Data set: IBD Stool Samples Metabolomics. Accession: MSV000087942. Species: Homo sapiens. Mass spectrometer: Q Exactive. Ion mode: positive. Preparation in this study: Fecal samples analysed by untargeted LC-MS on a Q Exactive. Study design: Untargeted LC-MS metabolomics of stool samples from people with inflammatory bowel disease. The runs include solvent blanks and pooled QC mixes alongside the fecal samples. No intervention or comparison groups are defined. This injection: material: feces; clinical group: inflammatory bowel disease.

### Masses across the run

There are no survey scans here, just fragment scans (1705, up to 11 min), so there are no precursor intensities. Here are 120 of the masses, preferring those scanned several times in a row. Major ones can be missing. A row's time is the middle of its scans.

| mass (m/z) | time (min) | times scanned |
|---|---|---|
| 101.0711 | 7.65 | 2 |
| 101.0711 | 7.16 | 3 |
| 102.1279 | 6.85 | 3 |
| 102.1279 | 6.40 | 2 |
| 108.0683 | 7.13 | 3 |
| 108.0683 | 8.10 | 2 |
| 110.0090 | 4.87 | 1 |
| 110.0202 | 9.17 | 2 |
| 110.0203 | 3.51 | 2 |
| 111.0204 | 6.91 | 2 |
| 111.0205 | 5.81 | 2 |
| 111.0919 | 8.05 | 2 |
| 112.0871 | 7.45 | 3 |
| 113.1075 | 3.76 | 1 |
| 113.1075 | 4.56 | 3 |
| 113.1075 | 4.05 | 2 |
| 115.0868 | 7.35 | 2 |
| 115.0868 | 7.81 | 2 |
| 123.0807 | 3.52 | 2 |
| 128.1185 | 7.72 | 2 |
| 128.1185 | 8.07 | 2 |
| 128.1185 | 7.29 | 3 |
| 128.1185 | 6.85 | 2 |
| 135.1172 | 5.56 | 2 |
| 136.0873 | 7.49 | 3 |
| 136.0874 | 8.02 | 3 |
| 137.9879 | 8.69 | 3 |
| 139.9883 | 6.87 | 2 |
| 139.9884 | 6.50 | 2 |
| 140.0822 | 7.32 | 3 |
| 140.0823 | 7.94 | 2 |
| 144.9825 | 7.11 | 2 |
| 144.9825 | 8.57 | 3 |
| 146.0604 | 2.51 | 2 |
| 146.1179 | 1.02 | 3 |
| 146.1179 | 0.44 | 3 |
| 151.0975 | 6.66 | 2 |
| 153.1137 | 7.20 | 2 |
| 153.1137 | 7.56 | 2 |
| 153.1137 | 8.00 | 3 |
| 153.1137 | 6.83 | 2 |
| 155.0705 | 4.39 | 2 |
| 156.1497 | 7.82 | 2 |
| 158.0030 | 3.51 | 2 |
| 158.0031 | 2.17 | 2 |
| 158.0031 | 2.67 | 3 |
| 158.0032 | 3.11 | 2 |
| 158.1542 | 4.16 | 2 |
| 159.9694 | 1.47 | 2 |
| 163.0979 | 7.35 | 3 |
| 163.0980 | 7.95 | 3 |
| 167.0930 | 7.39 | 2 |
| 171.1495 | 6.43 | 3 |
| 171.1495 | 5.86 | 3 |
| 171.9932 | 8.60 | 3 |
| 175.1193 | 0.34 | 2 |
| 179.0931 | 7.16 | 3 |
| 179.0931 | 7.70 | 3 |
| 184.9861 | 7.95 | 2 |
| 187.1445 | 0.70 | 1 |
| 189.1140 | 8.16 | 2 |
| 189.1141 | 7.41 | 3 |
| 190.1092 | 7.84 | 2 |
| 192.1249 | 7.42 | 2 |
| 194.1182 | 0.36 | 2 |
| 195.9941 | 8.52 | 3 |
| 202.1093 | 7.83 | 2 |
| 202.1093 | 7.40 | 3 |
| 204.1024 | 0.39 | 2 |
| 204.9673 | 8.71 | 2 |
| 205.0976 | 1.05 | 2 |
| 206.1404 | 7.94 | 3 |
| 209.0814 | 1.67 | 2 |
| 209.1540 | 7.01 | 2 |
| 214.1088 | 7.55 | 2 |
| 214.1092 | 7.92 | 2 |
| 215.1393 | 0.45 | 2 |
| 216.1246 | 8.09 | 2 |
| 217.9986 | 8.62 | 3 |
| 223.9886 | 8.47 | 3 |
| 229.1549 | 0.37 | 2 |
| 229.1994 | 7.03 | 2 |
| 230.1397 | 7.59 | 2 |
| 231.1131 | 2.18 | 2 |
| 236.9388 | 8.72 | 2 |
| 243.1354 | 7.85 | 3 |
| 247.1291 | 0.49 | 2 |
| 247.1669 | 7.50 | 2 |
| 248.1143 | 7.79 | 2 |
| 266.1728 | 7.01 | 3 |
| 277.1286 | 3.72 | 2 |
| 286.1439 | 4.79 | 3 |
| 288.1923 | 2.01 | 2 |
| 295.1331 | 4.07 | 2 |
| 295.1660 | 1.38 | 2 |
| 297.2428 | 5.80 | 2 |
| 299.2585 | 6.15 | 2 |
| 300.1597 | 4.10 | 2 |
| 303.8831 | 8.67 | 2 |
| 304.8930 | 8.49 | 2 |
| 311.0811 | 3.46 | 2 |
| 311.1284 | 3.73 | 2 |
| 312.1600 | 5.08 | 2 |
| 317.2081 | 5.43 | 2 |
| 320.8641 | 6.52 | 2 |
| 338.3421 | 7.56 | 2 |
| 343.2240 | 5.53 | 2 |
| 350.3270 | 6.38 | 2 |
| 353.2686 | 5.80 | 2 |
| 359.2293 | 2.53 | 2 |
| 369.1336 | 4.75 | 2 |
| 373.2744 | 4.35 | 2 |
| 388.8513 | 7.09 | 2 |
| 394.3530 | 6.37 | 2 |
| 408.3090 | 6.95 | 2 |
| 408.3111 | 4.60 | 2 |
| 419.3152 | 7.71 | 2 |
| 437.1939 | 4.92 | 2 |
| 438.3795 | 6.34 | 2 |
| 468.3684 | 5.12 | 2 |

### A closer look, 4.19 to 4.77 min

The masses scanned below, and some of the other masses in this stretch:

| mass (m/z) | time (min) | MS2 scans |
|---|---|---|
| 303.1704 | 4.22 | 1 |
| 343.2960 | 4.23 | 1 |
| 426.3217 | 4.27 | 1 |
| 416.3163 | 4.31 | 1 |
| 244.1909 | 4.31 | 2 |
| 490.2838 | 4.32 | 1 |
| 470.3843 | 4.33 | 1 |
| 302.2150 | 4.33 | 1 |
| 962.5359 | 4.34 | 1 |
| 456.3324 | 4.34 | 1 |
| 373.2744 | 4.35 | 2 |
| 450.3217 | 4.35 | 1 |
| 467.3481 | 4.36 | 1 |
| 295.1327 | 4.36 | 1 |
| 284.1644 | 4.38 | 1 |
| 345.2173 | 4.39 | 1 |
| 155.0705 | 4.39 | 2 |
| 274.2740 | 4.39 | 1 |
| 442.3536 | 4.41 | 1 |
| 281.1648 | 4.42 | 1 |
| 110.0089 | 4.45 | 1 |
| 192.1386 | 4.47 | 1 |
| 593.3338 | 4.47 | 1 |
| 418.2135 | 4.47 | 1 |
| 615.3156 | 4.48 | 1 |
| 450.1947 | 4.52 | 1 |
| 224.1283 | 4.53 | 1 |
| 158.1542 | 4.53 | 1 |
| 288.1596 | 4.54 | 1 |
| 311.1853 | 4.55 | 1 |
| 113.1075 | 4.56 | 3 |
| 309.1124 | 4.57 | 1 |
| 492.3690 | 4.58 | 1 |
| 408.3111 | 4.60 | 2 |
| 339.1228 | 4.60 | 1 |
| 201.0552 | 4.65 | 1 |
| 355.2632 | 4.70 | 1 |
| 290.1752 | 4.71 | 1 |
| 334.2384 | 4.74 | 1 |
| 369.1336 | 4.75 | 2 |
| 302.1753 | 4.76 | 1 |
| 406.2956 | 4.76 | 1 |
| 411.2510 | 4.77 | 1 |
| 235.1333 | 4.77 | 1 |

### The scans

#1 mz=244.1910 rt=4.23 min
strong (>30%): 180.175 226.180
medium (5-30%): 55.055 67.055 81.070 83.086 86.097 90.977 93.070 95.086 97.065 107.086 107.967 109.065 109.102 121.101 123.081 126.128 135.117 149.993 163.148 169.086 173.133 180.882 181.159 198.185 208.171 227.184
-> Fragments: 226.180 C13H24NO2+, 180.175 C12H22N+. Likely formula C13H25NO3 ([M+H]+, ion C13H26NO3+).
Possible structures for C13H25NO3 [M+H]+ (probability): 13-amino-13-oxotridecanoic acid, NC(=O)CCCCCCCCCCCC(=O)O (in silico): 0.21; not listed: 0.79

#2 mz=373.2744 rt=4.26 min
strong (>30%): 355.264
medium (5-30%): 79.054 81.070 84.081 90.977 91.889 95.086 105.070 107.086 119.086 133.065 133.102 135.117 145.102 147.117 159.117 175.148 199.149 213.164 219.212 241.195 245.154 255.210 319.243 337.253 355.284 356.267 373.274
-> The ion is best explained as C24H37O3+.

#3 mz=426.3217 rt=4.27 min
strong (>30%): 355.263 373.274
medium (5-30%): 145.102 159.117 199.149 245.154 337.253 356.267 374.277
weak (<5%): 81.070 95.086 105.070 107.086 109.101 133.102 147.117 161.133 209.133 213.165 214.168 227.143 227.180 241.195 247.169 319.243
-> Peaks explained: 373.274 C24H37O3+, 355.263 C24H35O2+, 337.253 C24H33O+, 145.102 C11H13+. C24H40O5, seen as [M+NH4]+. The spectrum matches cholic acid, CC(CCC(=O)O)C1CCC2C3C(O)CC4CC(O)CCC4(C)C3CC(O)C12C (MSI level 2). Belongs to Steroids and steroid derivatives.

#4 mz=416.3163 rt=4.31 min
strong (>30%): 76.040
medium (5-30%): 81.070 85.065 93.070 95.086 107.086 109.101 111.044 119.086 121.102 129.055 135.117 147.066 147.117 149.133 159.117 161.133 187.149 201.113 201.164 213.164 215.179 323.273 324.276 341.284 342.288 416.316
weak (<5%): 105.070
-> Assigned product ions: 323.273 C24H35+, 85.065 C5H9O+, 81.070 C6H9+, 76.040 C2H6NO2+. The ion is C26H42NO3+. Likely class: Steroids and steroid derivatives.

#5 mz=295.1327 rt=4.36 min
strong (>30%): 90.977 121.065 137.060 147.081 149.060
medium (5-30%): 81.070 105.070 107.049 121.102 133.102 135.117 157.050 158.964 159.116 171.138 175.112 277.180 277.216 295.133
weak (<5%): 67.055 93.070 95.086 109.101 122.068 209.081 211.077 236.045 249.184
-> The ion is C19H19O3+.

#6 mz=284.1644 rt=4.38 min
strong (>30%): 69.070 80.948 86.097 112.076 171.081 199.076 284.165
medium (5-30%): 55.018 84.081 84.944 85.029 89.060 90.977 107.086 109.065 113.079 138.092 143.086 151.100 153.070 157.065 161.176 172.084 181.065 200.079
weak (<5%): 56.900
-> Assigned product ions: 199.076 C13H11O2+, 171.081 C12H11O+, 157.065 C11H9O+, 112.076 C6H10NO+, 86.097 C5H12N+, 69.070 C5H9+. Likely formula C18H21NO2 ([M+H]+, ion C18H22NO2+).
Possible structures for C18H21NO2 [M+H]+ (probability): O=C(C=CC=CC=Cc1ccc(O)cc1)N1CCCCC1 (in silico): 0.14; not listed: 0.86

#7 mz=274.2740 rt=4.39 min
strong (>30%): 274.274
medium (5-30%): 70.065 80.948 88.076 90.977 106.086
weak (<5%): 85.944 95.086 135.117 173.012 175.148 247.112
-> The ion is C16H36NO2+. Likely class: Fatty Acyls.

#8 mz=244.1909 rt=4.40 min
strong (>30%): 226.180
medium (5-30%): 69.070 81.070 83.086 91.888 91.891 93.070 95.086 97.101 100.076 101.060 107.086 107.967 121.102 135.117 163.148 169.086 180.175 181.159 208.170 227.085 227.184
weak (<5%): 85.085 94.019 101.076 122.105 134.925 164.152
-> Likely formula C13H25NO3 ([M+H]+, ion C13H26NO3+).
Possible structures for C13H25NO3 [M+H]+ (probability): 13-amino-13-oxotridecanoic acid, NC(=O)CCCCCCCCCCCC(=O)O (in silico): 0.21; not listed: 0.79

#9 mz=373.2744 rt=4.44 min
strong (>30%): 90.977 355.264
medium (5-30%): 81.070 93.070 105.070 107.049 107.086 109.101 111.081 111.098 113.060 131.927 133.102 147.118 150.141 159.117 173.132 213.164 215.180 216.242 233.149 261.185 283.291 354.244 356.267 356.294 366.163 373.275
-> Appears at about the same time as scan 3, and the two masses fit one molecule, C24H40O5, as [M+NH4]+ there and [M+H-2H2O]+ here. So this ion is probably C24H37O3+.

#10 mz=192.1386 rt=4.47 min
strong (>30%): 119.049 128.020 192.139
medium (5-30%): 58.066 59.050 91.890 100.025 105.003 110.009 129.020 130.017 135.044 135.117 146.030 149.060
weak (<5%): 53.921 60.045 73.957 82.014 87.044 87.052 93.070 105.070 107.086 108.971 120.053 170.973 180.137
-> Ion formula probably C12H18NO+. Some main peaks are unassigned, so the spectrum may be mixed.

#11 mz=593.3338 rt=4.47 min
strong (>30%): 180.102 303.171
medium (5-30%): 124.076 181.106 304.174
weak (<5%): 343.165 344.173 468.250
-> Assigned product ions: 303.171 C17H23N2O3+, 180.102 C10H14NO2+, 124.076 C7H10NO+. [M+H]+ of C33H44N4O6; best candidate, uncertain: Urobilinogen, CCC1=C(C)C(Cc2[nH]c(Cc3[nH]c(CC4NC(=O)C(C)=C4CC)c(C)c3CCC(=O)O)c(CCC(=O)O)c2C)NC1=O. Likely class: Tetrapyrroles and derivatives.
Possible structures for C33H44N4O6 [M+H]+ (probability): Urobilinogen, CCC1=C(C)C(Cc2[nH]c(Cc3[nH]c(CC4NC(=O)C(C)=C4CC)c(C)c3CCC(=O)O)c(CCC(=O)O)c2C)NC1=O: 0.65; CCC1=C(C)C(Cc2[nH]c(Cc3[nH]c(CC4NC(=O)C(CC)=C4C)c(C)c3CCC(=O)O)c(CCC(=O)O)c2C)NC1=O: 0.06; not listed: 0.29

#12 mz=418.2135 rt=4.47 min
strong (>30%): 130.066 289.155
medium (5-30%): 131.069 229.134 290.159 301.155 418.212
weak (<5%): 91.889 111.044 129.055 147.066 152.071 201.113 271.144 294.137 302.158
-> Likely formula C25H27N3O3 ([M+H]+, ion C25H28N3O3+).

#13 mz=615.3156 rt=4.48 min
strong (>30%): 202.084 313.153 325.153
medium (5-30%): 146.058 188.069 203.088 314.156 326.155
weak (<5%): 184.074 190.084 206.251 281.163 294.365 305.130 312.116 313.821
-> Elutes with scan 11, and the two masses fit one molecule, C33H44N4O6, as [M+H]+ there and [M+Na]+ here. [M+Na]+ of C33H44N4O6, probably Urobilinogen, CCC1=C(C)C(Cc2[nH]c(Cc3[nH]c(CC4NC(=O)C(C)=C4CC)c(C)c3CCC(=O)O)c(CCC(=O)O)c2C)NC1=O. Likely class: Tetrapyrroles and derivatives.
Possible structures for C33H44N4O6 [M+Na]+ (probability): Urobilinogen, CCC1=C(C)C(Cc2[nH]c(Cc3[nH]c(CC4NC(=O)C(C)=C4CC)c(C)c3CCC(=O)O)c(CCC(=O)O)c2C)NC1=O: 0.73; CCC1=C(C)C(Cc2[nH]c(Cc3[nH]c(CC4NC(=O)C(CC)=C4C)c(C)c3CCC(=O)O)c(CCC(=O)O)c2C)NC1=O: 0.08; not listed: 0.19

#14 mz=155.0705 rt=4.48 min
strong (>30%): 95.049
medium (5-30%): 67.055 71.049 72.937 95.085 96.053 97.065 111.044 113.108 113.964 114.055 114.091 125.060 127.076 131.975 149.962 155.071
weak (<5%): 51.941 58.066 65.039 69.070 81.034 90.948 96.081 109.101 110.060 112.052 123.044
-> Fragment formulas: 127.076 C7H11O2+, 95.049 C6H7O+. Likely formula C8H10O3 ([M+H]+, ion C8H11O3+).

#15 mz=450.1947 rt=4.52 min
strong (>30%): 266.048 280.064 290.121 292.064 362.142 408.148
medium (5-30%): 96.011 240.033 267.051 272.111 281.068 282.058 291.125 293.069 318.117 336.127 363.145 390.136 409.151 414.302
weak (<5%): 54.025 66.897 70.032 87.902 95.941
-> Ion formula probably C23H32NO6S+.

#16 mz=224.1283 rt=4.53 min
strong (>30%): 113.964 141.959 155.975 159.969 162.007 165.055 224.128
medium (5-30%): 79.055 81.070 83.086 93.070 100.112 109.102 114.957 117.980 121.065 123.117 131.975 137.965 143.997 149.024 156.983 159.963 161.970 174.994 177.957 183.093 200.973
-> Ion formula probably C12H18NO3+. The call may need more than this one scan. Some main peaks are unassigned, so the spectrum may be mixed.

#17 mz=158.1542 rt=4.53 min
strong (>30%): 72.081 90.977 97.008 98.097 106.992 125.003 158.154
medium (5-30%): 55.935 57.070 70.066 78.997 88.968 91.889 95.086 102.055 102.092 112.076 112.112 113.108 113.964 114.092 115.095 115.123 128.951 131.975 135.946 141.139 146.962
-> Ion formula probably C9H20NO+. Some main peaks are unassigned, so the spectrum may be mixed.

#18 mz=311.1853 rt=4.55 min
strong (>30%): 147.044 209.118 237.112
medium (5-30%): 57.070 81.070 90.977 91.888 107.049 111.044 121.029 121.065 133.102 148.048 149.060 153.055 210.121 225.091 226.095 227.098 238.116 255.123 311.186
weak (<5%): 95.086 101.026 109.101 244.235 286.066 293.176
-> Likely formula C17H26O5 ([M+H]+, ion C17H27O5+). A better scan would help confirm this.

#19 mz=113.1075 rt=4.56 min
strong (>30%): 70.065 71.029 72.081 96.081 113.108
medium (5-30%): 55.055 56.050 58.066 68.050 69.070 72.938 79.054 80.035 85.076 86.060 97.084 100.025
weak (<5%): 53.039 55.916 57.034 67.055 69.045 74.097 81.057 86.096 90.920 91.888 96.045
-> Assigned product ions: 96.081 C6H10N+, 72.081 C4H10N+, 70.065 C4H8N+. The ion is C6H13N2+.

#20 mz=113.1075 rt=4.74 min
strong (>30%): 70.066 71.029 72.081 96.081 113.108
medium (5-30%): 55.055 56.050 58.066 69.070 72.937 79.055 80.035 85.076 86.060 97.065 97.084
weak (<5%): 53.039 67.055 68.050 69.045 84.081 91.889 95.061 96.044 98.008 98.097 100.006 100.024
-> The ion is C6H13N2+.

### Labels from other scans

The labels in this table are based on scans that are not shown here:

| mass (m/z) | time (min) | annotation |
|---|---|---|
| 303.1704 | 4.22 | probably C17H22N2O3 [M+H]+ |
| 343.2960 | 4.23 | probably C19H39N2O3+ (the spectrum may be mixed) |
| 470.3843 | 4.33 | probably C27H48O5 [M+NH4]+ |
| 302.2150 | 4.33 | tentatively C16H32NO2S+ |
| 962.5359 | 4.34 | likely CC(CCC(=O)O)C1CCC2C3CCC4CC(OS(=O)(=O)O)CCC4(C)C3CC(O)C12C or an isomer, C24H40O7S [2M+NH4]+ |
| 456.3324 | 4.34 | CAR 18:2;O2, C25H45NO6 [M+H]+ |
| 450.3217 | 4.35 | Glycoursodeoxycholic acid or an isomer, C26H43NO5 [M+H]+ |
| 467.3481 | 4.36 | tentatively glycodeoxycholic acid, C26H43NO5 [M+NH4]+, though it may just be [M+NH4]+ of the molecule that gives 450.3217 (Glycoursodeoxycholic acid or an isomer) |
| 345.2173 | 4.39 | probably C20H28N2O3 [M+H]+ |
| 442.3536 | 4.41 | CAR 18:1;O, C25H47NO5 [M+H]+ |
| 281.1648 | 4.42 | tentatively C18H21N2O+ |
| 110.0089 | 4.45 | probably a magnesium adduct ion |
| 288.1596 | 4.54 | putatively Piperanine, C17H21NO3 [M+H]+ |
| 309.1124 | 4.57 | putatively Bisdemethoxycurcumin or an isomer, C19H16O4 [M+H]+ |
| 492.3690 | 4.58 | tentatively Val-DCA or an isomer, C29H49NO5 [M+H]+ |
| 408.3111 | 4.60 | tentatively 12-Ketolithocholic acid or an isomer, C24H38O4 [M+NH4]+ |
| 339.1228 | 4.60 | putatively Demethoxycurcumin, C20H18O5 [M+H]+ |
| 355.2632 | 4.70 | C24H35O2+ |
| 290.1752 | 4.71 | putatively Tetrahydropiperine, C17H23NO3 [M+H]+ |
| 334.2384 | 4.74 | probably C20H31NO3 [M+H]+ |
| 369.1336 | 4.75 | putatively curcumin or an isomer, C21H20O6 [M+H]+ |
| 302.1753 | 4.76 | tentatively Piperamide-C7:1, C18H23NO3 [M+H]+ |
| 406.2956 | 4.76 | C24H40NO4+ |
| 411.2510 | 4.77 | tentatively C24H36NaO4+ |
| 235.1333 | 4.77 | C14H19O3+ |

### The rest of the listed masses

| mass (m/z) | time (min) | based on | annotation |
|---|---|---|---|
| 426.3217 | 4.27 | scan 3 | putatively cholic acid, C24H40O5 [M+NH4]+ |
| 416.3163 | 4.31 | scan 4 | C26H42NO3+ |
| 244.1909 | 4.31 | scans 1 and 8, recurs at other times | probably C13H25NO3 [M+H]+ (perhaps background, or a peak's tail) |
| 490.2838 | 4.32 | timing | probably [M+NH4]+ of the molecule that gives 962.5359 (C24H40O7S) |
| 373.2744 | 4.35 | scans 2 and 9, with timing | probably [M+H-2H2O]+ of the molecule that gives 426.3217 (putatively cholic acid) |
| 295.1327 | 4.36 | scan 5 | C19H19O3+ |
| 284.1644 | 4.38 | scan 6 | probably C18H21NO2 [M+H]+ |
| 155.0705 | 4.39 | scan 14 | probably C8H10O3 [M+H]+ |
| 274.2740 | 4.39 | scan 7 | C16H36NO2+ |
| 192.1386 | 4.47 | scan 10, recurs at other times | tentatively C12H18NO+ (the spectrum may be mixed) (perhaps background, or a peak's tail) |
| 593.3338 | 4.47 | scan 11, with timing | probably [M+H]+ of the molecule that gives 615.3156 (likely Urobilinogen) |
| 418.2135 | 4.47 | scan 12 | probably C25H27N3O3 [M+H]+ |
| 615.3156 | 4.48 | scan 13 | likely Urobilinogen, C33H44N4O6 [M+Na]+ |
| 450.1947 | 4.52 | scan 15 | tentatively C23H32NO6S+ |
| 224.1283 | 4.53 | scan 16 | tentatively C12H18NO3+ (the spectrum may be mixed) |
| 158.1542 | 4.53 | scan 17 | tentatively C9H20NO+ (the spectrum may be mixed) |
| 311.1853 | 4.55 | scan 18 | probably C17H26O5 [M+H]+ |
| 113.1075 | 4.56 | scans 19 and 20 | C6H13N2+ |
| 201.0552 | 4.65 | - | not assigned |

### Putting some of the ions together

- At 4.27 min, 2 masses probably come from one molecule, putatively cholic acid (C24H40O5): 426.3217 [M+NH4]+ and 373.2744 [M+H-2H2O]+.
- At 4.34 min, 2 masses probably come from one molecule, likely CC(CCC(=O)O)C1CCC2C3CCC4CC(OS(=O)(=O)O)CCC4(C)C3CC(O)C12C or an isomer (C24H40O7S): 962.5359 [2M+NH4]+ and 490.2838 [M+NH4]+.
- At 4.48 min, 2 masses probably come from one molecule, likely Urobilinogen (C33H44N4O6): 615.3156 [M+Na]+ and 593.3338 [M+H]+.